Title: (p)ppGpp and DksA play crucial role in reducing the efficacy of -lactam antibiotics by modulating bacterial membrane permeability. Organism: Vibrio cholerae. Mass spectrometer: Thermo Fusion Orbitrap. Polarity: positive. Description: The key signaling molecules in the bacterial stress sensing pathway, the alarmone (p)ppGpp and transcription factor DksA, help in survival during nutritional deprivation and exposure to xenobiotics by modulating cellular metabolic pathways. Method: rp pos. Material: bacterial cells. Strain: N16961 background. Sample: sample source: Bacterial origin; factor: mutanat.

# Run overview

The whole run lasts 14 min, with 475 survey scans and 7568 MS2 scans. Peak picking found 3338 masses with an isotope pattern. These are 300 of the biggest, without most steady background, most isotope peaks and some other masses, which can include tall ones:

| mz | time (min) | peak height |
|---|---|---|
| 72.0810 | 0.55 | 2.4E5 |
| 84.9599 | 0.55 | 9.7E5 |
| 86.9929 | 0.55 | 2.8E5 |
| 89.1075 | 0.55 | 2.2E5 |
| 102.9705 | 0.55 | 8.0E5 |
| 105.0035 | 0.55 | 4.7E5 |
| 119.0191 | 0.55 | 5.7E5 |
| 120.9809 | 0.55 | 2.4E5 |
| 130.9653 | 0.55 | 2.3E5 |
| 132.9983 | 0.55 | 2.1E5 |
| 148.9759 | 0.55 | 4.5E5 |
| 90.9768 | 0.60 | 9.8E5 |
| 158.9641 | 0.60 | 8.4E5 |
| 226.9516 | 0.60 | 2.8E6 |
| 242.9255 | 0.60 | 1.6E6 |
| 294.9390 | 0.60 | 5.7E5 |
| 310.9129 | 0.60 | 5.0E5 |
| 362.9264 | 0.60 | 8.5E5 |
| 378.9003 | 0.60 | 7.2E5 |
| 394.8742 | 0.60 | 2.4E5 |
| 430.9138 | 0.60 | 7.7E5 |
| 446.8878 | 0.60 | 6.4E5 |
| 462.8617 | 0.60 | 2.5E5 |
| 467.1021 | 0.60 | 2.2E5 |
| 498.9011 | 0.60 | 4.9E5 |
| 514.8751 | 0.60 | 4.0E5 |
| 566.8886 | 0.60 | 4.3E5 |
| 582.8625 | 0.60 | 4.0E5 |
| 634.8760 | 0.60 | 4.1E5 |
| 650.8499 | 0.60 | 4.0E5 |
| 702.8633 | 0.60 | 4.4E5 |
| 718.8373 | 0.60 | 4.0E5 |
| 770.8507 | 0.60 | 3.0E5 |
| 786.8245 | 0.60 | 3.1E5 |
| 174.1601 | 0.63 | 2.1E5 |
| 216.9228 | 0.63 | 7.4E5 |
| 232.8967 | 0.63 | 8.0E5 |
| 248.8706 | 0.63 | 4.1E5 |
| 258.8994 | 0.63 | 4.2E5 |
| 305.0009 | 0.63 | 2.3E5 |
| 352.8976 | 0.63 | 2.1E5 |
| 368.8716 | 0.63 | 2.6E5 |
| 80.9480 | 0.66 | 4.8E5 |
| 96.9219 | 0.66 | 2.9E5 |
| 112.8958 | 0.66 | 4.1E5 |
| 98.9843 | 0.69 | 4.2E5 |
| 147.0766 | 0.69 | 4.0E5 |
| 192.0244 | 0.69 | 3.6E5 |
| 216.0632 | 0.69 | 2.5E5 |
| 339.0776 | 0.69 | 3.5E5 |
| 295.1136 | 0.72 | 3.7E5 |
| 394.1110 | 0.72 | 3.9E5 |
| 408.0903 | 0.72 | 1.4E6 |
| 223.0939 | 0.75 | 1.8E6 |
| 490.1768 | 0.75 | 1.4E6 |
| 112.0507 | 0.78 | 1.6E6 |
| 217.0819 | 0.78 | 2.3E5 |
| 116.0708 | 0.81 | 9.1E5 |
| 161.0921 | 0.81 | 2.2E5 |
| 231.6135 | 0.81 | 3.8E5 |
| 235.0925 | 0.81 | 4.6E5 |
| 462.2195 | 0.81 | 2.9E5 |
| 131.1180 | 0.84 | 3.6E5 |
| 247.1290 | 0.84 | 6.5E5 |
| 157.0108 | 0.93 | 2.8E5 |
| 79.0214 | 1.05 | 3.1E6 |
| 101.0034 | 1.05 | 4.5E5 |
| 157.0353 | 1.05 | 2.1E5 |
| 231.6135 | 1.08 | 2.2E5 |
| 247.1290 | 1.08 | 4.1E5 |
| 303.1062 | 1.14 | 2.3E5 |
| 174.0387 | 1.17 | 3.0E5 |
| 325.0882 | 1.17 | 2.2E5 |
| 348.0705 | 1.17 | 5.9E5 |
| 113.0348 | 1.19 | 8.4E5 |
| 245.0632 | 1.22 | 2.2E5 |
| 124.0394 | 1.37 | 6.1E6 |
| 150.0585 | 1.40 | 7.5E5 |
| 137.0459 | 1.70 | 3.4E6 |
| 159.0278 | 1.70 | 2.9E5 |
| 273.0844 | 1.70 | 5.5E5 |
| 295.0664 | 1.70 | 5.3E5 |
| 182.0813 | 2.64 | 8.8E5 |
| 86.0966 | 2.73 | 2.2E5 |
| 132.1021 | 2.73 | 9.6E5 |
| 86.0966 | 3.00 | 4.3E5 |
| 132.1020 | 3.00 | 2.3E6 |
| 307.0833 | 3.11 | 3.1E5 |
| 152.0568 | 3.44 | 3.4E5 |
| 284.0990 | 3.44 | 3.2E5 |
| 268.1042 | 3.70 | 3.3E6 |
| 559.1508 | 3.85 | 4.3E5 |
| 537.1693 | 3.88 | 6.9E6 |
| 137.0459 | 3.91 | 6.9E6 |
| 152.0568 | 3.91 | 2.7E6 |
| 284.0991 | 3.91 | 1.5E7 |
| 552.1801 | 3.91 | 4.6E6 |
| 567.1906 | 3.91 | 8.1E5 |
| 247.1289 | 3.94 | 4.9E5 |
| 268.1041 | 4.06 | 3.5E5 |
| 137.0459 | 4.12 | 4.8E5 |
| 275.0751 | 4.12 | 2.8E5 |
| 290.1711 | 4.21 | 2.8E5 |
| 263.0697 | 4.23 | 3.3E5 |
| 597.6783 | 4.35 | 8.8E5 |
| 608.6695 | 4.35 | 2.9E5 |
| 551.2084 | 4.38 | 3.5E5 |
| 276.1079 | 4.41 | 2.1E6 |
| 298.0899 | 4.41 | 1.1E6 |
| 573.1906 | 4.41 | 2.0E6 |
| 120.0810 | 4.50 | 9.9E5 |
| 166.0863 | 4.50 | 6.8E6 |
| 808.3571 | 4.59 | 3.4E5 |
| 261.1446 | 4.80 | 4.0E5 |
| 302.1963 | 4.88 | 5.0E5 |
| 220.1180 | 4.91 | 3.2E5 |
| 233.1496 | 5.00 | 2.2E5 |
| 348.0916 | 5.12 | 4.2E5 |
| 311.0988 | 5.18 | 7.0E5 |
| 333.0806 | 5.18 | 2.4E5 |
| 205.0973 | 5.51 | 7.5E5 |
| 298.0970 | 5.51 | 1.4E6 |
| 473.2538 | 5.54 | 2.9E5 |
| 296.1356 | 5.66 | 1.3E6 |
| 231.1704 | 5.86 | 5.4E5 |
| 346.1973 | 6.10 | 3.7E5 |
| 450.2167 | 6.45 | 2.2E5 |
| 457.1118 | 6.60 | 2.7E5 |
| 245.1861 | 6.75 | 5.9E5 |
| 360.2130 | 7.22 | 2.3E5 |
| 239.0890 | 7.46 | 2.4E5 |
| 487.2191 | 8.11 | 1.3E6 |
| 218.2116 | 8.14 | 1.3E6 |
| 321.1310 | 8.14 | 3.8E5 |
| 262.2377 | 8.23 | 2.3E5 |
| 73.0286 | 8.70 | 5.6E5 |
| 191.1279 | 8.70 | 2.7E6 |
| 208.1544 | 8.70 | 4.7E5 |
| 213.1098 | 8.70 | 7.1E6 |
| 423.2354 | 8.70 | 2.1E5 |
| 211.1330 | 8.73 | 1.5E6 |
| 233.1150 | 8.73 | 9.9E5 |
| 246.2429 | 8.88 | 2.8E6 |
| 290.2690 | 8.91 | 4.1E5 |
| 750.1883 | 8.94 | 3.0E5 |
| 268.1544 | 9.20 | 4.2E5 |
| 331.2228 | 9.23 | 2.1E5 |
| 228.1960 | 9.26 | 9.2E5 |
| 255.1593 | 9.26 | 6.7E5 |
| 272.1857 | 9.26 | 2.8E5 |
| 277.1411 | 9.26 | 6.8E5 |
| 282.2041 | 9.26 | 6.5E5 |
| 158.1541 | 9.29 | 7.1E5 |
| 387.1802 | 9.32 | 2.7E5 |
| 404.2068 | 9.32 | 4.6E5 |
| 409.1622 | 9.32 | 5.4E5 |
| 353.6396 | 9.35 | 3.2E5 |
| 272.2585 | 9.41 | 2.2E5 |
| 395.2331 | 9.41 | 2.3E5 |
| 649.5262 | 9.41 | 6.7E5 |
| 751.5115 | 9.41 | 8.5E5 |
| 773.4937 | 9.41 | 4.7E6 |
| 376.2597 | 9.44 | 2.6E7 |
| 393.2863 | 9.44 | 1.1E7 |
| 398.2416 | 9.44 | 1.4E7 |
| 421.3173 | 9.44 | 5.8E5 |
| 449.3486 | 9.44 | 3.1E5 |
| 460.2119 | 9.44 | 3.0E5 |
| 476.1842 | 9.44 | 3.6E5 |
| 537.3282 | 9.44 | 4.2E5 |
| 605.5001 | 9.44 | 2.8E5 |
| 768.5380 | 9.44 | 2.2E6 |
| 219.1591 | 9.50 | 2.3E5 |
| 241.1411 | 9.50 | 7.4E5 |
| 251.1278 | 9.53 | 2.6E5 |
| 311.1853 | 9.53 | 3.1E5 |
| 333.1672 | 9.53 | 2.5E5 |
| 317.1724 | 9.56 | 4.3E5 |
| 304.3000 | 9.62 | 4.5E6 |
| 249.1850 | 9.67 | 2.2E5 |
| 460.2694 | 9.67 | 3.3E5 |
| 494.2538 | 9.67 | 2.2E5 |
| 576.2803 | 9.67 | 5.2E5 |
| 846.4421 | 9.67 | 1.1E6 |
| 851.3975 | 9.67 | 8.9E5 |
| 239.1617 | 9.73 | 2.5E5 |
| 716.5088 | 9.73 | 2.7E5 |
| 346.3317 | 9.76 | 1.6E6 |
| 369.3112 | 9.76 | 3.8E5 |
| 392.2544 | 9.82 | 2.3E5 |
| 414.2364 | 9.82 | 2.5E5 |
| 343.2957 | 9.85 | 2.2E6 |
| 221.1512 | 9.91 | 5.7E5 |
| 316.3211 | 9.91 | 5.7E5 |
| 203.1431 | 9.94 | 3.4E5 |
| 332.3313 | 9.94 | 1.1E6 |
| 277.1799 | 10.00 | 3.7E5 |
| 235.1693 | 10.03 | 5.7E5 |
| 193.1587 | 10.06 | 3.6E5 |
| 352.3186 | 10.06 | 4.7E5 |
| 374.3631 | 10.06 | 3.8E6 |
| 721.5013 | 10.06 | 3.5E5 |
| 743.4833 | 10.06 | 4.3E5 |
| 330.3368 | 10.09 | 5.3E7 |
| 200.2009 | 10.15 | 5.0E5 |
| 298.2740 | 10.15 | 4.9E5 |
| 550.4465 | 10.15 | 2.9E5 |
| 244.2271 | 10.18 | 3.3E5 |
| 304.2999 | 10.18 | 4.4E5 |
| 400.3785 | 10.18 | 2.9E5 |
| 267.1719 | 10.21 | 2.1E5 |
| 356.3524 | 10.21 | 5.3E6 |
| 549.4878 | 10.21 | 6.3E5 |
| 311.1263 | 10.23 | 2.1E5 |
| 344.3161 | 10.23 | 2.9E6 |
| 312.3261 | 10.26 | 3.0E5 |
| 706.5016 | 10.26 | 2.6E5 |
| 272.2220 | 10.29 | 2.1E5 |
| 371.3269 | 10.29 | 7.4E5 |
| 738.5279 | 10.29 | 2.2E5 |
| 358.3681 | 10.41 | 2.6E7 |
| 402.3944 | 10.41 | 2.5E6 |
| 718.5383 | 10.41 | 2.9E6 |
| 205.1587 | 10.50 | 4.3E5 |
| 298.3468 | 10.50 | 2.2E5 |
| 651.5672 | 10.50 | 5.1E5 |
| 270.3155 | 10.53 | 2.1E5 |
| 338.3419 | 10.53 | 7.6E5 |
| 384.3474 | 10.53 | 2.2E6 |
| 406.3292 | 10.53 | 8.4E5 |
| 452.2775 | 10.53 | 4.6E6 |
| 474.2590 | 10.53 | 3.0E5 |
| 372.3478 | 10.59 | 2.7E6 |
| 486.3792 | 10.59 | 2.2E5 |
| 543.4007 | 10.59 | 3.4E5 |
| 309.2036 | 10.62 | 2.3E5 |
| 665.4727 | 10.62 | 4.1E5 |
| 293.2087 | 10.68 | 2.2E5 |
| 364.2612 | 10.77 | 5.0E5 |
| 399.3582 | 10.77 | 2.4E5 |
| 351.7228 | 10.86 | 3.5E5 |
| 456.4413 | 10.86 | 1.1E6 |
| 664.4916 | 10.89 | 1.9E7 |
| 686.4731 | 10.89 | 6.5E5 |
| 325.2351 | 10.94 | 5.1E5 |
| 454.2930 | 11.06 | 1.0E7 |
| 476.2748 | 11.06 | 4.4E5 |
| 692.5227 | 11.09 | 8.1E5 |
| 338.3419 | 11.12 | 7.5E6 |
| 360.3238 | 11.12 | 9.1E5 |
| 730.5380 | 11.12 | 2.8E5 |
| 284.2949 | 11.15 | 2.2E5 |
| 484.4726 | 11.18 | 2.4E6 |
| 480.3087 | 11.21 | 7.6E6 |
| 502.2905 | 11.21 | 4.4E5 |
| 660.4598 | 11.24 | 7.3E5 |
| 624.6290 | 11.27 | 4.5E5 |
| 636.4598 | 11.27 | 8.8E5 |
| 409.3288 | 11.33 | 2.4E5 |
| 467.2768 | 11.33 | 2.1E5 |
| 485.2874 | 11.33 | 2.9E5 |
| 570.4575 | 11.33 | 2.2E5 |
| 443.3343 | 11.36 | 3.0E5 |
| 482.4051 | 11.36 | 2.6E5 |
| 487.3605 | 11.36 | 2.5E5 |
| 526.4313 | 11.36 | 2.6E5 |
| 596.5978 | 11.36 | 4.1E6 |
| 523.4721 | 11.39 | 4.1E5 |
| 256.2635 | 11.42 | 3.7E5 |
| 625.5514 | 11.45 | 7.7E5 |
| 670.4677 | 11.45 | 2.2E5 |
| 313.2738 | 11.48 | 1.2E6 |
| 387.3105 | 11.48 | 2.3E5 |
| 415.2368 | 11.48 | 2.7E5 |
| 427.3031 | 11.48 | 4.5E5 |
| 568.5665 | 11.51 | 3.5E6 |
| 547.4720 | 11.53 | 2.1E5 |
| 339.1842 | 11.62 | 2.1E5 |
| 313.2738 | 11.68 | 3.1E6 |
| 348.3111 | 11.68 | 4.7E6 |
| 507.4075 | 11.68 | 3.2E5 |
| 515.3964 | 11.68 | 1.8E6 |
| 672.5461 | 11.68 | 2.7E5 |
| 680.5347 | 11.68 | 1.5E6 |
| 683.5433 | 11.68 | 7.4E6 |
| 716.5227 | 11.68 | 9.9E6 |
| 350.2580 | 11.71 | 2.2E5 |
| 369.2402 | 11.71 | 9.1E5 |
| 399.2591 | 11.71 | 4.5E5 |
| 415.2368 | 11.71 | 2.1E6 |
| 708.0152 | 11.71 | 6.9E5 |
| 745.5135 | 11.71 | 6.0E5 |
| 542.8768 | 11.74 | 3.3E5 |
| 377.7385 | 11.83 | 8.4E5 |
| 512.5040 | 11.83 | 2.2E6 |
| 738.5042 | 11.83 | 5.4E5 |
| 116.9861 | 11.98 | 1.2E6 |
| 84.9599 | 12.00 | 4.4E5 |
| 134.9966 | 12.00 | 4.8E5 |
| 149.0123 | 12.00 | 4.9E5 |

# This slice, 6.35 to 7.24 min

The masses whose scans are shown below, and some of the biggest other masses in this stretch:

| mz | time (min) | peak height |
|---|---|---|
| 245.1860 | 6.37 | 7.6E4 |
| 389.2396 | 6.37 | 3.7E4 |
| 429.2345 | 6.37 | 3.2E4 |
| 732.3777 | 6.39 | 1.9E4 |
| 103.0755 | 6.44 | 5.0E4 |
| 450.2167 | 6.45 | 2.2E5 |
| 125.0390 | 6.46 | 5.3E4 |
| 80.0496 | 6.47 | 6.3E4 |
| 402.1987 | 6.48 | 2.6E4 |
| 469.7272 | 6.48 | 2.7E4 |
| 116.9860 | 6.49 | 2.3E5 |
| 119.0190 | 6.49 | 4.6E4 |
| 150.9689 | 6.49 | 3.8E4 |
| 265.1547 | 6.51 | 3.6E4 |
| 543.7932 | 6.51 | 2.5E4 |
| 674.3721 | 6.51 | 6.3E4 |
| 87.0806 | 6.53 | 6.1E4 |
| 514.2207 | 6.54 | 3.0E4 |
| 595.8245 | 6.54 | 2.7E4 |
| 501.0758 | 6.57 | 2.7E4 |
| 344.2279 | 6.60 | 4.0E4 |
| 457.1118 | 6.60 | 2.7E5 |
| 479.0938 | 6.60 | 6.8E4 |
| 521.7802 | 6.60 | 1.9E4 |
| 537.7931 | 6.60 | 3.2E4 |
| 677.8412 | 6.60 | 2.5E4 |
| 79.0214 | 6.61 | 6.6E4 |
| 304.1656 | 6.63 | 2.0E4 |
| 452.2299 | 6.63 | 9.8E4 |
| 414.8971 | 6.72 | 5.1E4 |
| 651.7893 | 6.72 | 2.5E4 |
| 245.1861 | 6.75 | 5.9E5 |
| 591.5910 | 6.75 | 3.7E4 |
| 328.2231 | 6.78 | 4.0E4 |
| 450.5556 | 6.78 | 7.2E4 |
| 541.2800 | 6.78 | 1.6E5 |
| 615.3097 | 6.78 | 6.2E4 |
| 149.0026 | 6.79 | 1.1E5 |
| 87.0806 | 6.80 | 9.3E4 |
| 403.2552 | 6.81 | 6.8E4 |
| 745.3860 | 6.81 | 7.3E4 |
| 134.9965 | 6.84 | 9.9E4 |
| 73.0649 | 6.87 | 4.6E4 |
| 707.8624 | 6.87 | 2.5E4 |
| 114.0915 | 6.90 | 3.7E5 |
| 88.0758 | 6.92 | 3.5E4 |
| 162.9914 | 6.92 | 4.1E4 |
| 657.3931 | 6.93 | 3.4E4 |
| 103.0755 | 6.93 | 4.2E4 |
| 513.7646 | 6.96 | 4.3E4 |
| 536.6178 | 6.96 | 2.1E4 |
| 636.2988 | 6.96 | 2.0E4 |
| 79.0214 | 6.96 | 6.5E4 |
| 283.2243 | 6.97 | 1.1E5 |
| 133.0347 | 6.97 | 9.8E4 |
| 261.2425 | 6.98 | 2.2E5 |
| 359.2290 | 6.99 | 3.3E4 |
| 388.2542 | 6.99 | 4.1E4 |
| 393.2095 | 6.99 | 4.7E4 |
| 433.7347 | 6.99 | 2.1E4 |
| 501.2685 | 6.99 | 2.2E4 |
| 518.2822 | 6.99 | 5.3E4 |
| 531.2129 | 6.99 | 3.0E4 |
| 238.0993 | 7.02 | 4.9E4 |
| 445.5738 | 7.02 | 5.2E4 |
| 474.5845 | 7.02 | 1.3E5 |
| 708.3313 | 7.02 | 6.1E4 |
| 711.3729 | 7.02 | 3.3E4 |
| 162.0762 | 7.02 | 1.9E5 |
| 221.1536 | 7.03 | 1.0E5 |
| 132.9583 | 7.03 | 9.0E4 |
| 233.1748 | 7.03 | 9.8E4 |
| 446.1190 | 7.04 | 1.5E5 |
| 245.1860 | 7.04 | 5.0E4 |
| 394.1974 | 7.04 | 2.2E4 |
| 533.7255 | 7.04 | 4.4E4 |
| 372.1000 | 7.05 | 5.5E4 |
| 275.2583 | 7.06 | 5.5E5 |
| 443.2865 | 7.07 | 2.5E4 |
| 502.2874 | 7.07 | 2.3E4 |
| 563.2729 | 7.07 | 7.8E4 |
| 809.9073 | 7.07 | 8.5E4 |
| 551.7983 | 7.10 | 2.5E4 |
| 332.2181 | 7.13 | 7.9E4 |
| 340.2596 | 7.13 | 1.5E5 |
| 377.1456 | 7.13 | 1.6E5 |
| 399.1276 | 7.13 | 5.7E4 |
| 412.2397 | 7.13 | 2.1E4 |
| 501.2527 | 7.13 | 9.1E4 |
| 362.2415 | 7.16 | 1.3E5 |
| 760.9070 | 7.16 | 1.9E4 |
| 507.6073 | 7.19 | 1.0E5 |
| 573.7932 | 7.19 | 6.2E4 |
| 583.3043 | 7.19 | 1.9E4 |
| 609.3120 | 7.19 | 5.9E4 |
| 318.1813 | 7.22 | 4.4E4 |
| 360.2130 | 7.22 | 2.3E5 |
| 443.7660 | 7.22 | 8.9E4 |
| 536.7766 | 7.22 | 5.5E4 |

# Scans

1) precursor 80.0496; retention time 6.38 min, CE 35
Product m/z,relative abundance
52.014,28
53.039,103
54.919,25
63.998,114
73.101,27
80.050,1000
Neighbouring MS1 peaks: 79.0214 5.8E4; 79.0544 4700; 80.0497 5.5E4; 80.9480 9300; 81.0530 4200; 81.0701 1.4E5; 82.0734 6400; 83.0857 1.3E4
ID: Best ion formula, uncertain: C5H6N+. May be an in-source fragment.

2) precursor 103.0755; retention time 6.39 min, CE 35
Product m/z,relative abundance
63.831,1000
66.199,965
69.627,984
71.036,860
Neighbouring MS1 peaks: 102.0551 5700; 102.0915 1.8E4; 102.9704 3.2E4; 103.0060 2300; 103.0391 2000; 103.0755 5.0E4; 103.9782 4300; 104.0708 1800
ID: Best ion formula, uncertain: C5H11O2+. This scan alone may not settle the call. Much of the strong signal is not assigned to this ion.

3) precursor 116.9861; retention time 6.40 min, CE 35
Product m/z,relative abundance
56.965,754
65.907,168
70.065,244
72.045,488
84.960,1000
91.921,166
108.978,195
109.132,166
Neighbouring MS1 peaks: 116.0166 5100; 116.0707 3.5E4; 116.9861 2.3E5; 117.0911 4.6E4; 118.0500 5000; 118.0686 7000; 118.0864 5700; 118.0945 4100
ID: Reads as inorganic or metal-containing ion. This scan alone may not settle the call.

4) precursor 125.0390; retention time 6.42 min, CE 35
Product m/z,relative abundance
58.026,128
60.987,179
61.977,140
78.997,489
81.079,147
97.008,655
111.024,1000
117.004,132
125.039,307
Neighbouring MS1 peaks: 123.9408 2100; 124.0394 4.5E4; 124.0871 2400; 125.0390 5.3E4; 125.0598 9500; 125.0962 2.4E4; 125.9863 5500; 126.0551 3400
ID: Likely aluminium adduct ion: AlC2H10O4+.

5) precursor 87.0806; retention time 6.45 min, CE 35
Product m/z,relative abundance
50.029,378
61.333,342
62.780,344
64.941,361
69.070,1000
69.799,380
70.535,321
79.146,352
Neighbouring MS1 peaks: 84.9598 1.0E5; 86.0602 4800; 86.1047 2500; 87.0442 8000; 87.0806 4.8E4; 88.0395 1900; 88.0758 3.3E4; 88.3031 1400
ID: Likely formula C5H10O ([M+H]+, ion C5H11O+). Much of the strong signal is not assigned to this ion.

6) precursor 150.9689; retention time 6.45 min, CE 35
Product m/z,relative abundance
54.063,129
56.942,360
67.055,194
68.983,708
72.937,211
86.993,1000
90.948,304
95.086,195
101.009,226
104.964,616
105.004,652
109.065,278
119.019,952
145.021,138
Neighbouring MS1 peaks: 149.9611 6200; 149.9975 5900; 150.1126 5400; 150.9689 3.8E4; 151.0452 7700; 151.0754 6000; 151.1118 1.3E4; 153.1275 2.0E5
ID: Likely iron adduct ion: FeC2H7O4+.

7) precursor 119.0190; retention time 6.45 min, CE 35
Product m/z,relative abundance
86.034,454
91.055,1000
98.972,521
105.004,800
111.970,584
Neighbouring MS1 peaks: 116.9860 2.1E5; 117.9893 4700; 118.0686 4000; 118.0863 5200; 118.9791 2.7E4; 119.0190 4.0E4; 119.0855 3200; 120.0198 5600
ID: Likely magnesium adduct ion: MgC2H7O4+. This scan alone may not settle the call.

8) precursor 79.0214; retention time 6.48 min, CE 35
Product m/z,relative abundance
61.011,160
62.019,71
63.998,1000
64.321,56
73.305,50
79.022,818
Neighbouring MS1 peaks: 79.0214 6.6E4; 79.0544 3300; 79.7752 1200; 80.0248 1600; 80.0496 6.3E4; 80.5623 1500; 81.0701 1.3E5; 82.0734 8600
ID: Best structure, with high confidence: Dimethyl sulfoxide, C[S+](C)[O-] (C2H6OS, [M+H]+).
Structure candidates for C2H6OS [M+H]+, most likely first:
  Dimethyl sulfoxide, C[S+](C)[O-], p=0.90
  something else, p=0.10

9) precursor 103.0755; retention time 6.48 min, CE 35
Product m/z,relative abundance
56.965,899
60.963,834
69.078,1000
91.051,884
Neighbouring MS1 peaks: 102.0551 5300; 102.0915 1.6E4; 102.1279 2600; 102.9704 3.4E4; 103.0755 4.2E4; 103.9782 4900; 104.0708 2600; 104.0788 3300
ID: Likely formula C5H10O2 ([M+H]+, ion C5H11O2+). Much of the strong signal is not assigned to this ion.

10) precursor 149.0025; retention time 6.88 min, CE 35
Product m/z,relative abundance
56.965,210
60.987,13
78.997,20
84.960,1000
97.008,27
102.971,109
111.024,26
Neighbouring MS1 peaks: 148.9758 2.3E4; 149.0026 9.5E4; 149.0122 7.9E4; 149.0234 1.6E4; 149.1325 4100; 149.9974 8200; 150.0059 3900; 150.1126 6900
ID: Likely calcium adduct ion: CaC5H5N2O+. The spectrum may be mixed.

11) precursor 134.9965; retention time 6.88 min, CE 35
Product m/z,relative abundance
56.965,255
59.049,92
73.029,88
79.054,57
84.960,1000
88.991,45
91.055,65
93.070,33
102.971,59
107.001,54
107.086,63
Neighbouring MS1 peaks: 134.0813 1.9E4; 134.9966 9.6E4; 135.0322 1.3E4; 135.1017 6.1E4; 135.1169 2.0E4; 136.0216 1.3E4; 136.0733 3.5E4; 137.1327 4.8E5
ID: Likely calcium adduct ion: CaC2H7O4+. The spectrum may be mixed.

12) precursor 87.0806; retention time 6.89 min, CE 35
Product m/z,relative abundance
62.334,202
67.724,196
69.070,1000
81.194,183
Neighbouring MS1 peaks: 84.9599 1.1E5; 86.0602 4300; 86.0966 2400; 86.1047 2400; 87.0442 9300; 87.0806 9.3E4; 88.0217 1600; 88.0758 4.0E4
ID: The ion is C5H11O+. This scan alone may not settle the call.
Structure candidates for C5H10O [M+H]+, most likely first:
  Cyclopentanol, OC1CCCC1, p=0.13
  2-methyl-3-buten-2-ol, C=CC(C)(C)O, p=0.06
  2-Methyltetrahydrofuran, CC1CCCO1, p=0.03
  something else, p=0.78

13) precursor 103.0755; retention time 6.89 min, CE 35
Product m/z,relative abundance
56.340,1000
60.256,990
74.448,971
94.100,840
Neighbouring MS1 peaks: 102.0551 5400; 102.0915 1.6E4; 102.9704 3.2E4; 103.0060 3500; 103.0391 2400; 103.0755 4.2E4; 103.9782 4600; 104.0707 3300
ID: Best ion formula, uncertain: C5H11O2+. This scan alone may not settle the call. Much of the strong signal is not assigned to this ion. The spectrum may be mixed.

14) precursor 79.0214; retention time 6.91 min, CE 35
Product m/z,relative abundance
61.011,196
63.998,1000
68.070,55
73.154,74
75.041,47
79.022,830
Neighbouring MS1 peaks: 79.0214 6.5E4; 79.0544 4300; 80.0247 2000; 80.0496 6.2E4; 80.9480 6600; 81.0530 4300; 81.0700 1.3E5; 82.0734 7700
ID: The ion is C2H7OS+.
Structure candidates for C2H6OS [M+H]+, most likely first:
  Dimethyl sulfoxide, C[S+](C)[O-], p=0.07
  2-Mercaptoethanol, OCCS, p=0.03
  something else, p=0.90

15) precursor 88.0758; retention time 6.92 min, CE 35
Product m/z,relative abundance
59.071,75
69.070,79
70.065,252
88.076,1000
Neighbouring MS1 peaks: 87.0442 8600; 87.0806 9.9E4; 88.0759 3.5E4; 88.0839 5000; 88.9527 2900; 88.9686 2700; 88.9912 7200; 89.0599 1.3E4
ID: Likely formula C4H9NO ([M+H]+, ion C4H10NO+).
Structure candidates for C4H9NO [M+H]+, most likely first:
  2-(1-Aziridinyl)ethanol, OCCN1CC1, p=0.33
  2-aminobut-3-en-2-ol, C=CC(C)(N)O, p=0.05
  3-aminobut-3-en-2-ol, C=C(N)C(C)O, p=0.04
  something else, p=0.58

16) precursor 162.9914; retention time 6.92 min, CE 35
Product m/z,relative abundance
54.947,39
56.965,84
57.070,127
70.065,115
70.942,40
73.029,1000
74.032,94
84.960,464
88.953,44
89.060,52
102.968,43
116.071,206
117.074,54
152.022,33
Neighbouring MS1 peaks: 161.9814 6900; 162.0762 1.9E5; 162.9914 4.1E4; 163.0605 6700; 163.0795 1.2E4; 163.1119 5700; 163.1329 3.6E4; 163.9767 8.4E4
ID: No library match. No confident formula. The spectrum may be mixed.

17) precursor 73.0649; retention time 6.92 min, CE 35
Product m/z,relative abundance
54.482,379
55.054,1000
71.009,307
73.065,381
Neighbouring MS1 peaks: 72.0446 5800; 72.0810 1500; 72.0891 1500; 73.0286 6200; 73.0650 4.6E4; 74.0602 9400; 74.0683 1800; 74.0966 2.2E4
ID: Likely formula C4H8O ([M+H]+, ion C4H9O+). This scan alone may not settle the call.
Structure candidates for C4H8O [M+H]+, most likely first:
  2-methylpropanal, CC(C)C=O, p=0.23
  Butanal, CCCC=O, p=0.22
  Cyclobutanol, OC1CCC1, p=0.08
  Butanone, CCC(C)=O, p=0.07
  something else, p=0.40

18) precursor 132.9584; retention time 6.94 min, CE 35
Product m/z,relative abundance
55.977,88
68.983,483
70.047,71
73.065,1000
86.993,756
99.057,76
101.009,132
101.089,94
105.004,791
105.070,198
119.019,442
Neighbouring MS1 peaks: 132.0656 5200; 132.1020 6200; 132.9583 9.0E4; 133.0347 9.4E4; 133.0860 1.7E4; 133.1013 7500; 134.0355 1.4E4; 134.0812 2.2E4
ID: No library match. No confident formula. The spectrum may be mixed.

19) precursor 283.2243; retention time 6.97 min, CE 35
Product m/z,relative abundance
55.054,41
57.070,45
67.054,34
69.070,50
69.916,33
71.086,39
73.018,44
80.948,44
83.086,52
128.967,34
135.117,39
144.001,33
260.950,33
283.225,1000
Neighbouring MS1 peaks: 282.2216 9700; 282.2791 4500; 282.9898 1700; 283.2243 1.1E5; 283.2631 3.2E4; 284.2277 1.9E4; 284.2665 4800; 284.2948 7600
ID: The ion is C15H32NaO3+. Another ion of the same compound would help confirm this.

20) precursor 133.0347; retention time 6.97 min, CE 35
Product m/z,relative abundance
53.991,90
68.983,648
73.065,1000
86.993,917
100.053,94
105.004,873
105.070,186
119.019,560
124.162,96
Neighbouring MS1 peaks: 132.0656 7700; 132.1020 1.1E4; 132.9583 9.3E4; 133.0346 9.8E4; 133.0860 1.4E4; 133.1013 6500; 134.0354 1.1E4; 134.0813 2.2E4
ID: Likely magnesium adduct ion: MgC3H9O4+. The spectrum may be mixed.

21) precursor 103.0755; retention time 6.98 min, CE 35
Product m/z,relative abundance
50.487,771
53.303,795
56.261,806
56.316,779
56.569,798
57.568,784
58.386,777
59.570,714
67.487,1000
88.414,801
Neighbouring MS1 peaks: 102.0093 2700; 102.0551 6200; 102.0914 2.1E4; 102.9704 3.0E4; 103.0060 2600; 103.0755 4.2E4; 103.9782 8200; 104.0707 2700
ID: The ion is C5H11O2+. This scan alone may not settle the call. Much of the strong signal is not assigned to this ion.

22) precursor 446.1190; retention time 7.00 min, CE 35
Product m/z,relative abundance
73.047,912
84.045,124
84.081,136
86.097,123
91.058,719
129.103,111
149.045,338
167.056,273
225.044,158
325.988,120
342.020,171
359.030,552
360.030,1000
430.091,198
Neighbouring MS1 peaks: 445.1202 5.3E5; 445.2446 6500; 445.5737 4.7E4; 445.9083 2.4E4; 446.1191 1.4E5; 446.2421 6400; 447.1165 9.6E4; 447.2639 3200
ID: Reads as siloxane background ion.

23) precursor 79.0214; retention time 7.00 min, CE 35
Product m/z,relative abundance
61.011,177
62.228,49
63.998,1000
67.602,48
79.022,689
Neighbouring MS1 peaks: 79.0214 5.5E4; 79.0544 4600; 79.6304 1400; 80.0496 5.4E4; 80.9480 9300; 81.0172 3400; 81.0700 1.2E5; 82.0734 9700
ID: Best structure, with high confidence: Dimethyl sulfoxide, C[S+](C)[O-] (C2H6OS, [M+H]+).
Structure candidates for C2H6OS [M+H]+, most likely first:
  Dimethyl sulfoxide, C[S+](C)[O-], p=0.90
  something else, p=0.10

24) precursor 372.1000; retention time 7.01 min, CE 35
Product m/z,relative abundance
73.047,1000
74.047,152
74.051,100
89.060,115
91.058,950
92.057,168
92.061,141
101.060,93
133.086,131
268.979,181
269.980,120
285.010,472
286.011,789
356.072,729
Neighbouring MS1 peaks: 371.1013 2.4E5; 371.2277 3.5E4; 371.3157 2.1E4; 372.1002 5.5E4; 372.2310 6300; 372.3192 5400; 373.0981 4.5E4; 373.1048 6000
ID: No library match. No confident formula. By mass alone: 133.086 C6H13O3+, 101.060 C5H9O2+, 89.060 C4H9O2+.

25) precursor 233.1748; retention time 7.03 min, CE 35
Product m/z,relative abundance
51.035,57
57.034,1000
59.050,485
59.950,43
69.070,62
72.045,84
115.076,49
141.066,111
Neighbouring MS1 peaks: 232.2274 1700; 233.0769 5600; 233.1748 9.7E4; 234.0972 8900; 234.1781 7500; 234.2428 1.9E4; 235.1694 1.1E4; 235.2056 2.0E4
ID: Fragment formulas: 59.050 C3H7O+, 57.034 C3H5O+. The ion is C12H25O4+.
Structure candidates, most likely first:
  C=CCOCC(C)OCC(C)OCC(C)O as [M+H]+, p=0.05
  Tetrapropylene glycol, CC(O)COC(C)COC(C)COC(C)CO as [M+H-H2O]+, p=0.05
  something else, p=0.90

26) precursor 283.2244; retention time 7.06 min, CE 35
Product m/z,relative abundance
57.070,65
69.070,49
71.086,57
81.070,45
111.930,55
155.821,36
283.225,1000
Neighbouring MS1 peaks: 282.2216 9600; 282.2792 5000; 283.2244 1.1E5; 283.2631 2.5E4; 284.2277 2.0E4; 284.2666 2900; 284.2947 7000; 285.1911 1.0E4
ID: Likely formula C15H32O3 ([M+Na]+, ion C15H32NaO3+). Class: Organooxygen compounds. Another ion of the same compound would help confirm this.

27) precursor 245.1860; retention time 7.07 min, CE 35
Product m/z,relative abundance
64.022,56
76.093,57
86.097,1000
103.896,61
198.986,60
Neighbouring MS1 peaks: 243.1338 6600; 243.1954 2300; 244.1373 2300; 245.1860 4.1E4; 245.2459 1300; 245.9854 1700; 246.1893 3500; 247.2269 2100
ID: The ion is C12H25N2O3+. Class: Carboxylic acids and derivatives.
Structure candidates for C12H24N2O3 [M+H]+, most likely first:
  Leucylleucine, CC(C)CC(N)C(=O)NC(CC(C)C)C(=O)O, p=0.11
  CCN(CC)CCC(=O)NC(C(=O)O)C(C)C (in silico), p=0.06
  H-Leu-Ile-OH, CCC(C)C(NC(=O)C(N)CC(C)C)C(=O)O, p=0.06
  H-Ile-Leu-OH, CCC(C)C(N)C(=O)NC(CC(C)C)C(=O)O, p=0.04
  something else, p=0.73

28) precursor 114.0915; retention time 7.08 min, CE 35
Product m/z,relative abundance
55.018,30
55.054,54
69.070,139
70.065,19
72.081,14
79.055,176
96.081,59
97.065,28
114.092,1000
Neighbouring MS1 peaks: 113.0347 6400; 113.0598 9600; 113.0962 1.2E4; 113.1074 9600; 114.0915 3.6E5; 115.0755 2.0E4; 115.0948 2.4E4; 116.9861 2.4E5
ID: Fragment formulas: 79.055 C6H7+, 69.070 C5H9+. The ion is C6H12NO+.

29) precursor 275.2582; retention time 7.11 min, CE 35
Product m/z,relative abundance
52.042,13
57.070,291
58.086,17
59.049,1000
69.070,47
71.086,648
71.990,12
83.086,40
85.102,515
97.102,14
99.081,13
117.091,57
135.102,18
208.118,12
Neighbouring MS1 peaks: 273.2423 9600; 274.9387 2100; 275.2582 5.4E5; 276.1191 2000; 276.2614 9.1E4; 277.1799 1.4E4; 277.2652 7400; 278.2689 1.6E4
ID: Assigned ions: 85.102 C6H13+, 71.086 C5H11+, 59.049 C3H7O+, 57.070 C4H9+. Likely formula C16H34O3 ([M+H]+, ion C16H35O3+).
Structure candidates for C16H34O3 [M+H]+, most likely first:
  1-(1-decoxypropan-2-yloxy)propan-2-ol, CCCCCCCCCCOCC(C)OCC(C)O, p=0.11
  CC(C)CCCC(C)CCOCC(C)OCC(C)O (in silico), p=0.08
  something else, p=0.81

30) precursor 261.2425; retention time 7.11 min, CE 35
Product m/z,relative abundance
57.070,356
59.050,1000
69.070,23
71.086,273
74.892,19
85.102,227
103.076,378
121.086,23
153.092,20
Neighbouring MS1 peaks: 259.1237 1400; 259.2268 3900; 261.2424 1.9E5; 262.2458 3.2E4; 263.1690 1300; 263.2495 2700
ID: Assigned product ions: 103.076 C5H11O2+, 85.102 C6H13+, 71.086 C5H11+, 59.050 C3H7O+, 57.070 C4H9+. Likely formula C15H32O3 ([M+H]+, ion C15H33O3+). Class: Organooxygen compounds.
Structure candidates for C15H32O3 [M+H]+, most likely first:
  1-[2-(2-methoxyethoxy)ethoxy]decane, CCCCCCCCCCOCCOCCOC, p=0.45
  something else, p=0.55

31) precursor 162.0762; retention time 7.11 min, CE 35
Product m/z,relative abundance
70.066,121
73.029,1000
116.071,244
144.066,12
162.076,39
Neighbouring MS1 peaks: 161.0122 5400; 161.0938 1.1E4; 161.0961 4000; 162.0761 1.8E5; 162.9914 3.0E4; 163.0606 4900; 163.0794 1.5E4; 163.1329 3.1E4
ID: The ion is C6H12NO4+.

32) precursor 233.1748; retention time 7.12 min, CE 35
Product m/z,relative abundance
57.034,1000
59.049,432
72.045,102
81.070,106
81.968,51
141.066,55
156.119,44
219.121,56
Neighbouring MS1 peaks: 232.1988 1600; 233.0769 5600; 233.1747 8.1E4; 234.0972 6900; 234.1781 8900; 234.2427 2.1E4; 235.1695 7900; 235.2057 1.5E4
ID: Fragments: 81.070 C6H9+, 59.049 C3H7O+, 57.034 C3H5O+. The ion is C12H25O4+.
Structure candidates, most likely first:
  C=CCOCC(C)OCC(C)OCC(C)O as [M+H]+, p=0.05
  Tetrapropylene glycol, CC(O)COC(C)COC(C)COC(C)CO as [M+H-H2O]+, p=0.05
  something else, p=0.90

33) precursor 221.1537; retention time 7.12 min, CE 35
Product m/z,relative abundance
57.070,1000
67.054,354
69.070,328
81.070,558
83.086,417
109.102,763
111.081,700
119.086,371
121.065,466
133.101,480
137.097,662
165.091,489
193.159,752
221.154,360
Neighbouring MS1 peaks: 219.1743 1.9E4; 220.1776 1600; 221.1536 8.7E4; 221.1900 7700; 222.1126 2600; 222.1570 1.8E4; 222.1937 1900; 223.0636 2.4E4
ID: Fragment formulas: 193.159 C13H21O+, 111.081 C7H11O+, 109.102 C8H13+, 57.070 C4H9+. The ion is C14H21O2+.

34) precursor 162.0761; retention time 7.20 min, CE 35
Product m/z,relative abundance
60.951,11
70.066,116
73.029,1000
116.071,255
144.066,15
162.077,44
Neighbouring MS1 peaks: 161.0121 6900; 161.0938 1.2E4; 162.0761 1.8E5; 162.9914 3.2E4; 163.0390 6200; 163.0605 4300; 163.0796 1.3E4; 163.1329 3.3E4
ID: Fragment formulas: 116.071 C5H10NO2+, 73.029 C3H5O2+, 70.066 C4H8N+. The ion is C6H12NO4+.

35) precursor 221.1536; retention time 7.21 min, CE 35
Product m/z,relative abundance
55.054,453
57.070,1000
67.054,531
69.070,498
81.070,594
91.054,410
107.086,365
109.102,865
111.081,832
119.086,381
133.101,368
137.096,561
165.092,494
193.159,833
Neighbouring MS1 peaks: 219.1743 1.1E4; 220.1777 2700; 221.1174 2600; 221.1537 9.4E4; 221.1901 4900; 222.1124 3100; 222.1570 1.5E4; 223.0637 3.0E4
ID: Peaks explained: 193.159 C13H21O+, 109.102 C8H13+, 57.070 C4H9+. The ion is C14H21O2+.

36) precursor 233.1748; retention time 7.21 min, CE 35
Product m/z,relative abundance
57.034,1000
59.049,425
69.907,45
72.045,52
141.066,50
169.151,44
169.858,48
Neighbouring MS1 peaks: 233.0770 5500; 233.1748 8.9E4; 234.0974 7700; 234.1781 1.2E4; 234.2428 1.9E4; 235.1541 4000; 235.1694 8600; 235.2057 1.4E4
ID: Assigned ions: 59.049 C3H7O+, 57.034 C3H5O+. The ion is C12H25O4+.
Structure candidates, most likely first:
  C=CCOCC(C)OCC(C)OCC(C)O as [M+H]+, p=0.05
  Tetrapropylene glycol, CC(O)COC(C)COC(C)COC(C)CO as [M+H-H2O]+, p=0.05
  something else, p=0.90

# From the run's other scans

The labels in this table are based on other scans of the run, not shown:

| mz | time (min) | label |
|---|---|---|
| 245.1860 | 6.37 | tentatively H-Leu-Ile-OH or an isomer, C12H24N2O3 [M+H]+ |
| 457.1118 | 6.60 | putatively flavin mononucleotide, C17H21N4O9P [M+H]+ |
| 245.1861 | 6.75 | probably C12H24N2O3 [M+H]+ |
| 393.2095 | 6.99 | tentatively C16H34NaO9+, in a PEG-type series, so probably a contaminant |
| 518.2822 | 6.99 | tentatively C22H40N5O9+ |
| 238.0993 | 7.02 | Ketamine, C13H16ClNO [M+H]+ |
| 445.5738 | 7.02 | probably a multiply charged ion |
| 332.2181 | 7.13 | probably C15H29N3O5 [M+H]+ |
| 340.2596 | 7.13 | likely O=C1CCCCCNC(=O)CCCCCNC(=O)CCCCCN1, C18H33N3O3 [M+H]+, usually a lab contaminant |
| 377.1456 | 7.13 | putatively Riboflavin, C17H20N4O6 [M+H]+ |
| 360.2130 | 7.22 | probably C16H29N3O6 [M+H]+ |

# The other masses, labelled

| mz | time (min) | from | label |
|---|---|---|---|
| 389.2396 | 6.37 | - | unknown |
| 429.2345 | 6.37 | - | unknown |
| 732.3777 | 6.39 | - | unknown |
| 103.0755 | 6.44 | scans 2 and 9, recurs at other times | probably C5H10O2 [M+H]+ (the spectrum may be mixed) (perhaps background, or a peak's tail) |
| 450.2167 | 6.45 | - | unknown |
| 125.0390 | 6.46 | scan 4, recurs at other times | probably an aluminium adduct ion (perhaps background, or a peak's tail) |
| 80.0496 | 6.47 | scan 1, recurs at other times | tentatively C5H6N+ (perhaps background, or a peak's tail) |
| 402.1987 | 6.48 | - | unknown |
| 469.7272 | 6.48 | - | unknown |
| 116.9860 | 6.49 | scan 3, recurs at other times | probably an inorganic or metal-containing ion (perhaps background, or a peak's tail) |
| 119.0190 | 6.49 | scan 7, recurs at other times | probably a magnesium adduct ion (perhaps background, or a peak's tail) |
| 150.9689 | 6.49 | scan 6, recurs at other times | probably an iron adduct ion (perhaps background, or a peak's tail) |
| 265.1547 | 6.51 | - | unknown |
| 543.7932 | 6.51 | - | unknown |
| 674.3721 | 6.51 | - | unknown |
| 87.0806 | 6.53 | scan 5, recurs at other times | probably C5H10O [M+H]+ (the spectrum may be mixed) (perhaps background, or a peak's tail) |
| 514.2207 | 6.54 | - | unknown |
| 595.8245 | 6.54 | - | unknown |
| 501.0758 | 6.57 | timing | probably [M+2Na-H]+ of the molecule that gives 457.1118 (putatively flavin mononucleotide) |
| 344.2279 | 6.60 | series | likely a PEG-type polymer or detergent, one of a series with steps of C2H4O |
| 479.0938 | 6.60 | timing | probably [M+Na]+ of the molecule that gives 457.1118 (putatively flavin mononucleotide) |
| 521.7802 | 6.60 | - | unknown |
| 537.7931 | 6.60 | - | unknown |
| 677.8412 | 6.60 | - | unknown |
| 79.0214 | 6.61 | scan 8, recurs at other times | Dimethyl sulfoxide, C2H6OS [M+H]+, usually a lab contaminant (perhaps background, or a peak's tail) |
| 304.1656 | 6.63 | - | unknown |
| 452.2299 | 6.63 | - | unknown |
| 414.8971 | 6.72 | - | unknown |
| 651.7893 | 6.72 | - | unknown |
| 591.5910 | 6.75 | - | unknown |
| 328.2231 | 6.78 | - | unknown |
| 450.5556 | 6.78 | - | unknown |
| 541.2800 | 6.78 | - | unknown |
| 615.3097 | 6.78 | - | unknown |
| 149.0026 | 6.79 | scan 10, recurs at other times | probably a calcium adduct ion (perhaps background, or a peak's tail) |
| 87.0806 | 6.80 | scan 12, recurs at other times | probably C5H11O+ (perhaps background, or a peak's tail) |
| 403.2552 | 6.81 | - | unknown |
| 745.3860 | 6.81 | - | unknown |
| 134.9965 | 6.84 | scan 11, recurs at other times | probably a calcium adduct ion (perhaps background, or a peak's tail) |
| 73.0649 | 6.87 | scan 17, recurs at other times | probably C4H8O [M+H]+ (perhaps background, or a peak's tail) |
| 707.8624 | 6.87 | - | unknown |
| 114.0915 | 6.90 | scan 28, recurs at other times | C6H12NO+ (perhaps background, or a peak's tail) |
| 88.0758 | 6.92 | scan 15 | probably C4H9NO [M+H]+ |
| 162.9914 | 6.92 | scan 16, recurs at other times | unknown (perhaps background, or a peak's tail) |
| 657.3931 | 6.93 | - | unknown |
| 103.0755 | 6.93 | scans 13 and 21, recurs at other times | tentatively C5H11O2+ (the spectrum may be mixed) (perhaps background, or a peak's tail) |
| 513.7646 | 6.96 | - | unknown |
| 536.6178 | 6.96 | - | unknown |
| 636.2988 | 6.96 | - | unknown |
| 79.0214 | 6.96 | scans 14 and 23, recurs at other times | Dimethyl sulfoxide, C2H6OS [M+H]+, usually a lab contaminant (perhaps background, or a peak's tail) |
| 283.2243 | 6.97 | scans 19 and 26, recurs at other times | probably C15H32O3 [M+Na]+ (perhaps background, or a peak's tail) |
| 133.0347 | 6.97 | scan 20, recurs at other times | probably a magnesium adduct ion (perhaps background, or a peak's tail) |
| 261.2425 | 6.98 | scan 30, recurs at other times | probably C15H32O3 [M+H]+ (perhaps background, or a peak's tail) |
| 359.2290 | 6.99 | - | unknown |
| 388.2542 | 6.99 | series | likely a PEG-type polymer or detergent, one of a series with steps of C2H4O |
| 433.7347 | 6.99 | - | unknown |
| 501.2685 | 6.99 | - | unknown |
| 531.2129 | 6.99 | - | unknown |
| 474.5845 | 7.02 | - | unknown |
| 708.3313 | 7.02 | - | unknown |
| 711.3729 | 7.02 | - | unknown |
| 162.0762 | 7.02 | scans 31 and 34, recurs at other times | C6H12NO4+ (perhaps background, or a peak's tail) |
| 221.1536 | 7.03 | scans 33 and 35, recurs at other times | C14H21O2+ (perhaps background, or a peak's tail) |
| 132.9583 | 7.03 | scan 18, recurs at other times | unknown (perhaps background, or a peak's tail) |
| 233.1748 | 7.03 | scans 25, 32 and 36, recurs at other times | C12H25O4+ (perhaps background, or a peak's tail) |
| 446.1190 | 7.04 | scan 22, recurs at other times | probably a siloxane background ion (perhaps background, or a peak's tail) |
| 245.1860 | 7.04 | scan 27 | C12H25N2O3+ |
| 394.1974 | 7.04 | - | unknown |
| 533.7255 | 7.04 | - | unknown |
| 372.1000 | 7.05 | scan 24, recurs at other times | unknown (perhaps background, or a peak's tail) |
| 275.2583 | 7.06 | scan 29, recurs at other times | probably C16H34O3 [M+H]+ (perhaps background, or a peak's tail) |
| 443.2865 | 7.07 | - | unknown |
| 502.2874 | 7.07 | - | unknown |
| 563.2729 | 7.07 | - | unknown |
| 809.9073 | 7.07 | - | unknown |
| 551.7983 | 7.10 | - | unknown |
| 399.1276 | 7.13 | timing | probably [M+Na]+ of the molecule that gives 377.1456 (putatively Riboflavin) |
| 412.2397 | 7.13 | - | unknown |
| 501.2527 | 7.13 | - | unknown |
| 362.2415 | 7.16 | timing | probably [M+Na]+ of the molecule that gives 340.2596 (likely O=C1CCCCCNC(=O)CCCCCNC(=O)CCCCCN1), usually a lab contaminant |
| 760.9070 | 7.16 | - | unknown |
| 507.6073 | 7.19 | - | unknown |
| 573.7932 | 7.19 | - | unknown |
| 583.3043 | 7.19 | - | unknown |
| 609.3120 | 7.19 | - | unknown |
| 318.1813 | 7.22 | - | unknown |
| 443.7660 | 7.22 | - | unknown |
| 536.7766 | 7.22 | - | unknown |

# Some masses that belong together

- At 6.60 min, 3 masses probably come from one molecule, putatively flavin mononucleotide (C17H21N4O9P): 457.1118 [M+H]+, 479.0938 [M+Na]+ and 501.0758 [M+2Na-H]+.
- At 7.13 min, 2 masses probably come from one molecule, putatively Riboflavin (C17H20N4O6): 377.1456 [M+H]+ and 399.1276 [M+Na]+.
- At 7.13 min, 2 masses probably come from one molecule, likely O=C1CCCCCNC(=O)CCCCCNC(=O)CCCCCN1 (C18H33N3O3), usually a lab contaminant: 340.2596 [M+H]+ and 362.2415 [M+Na]+.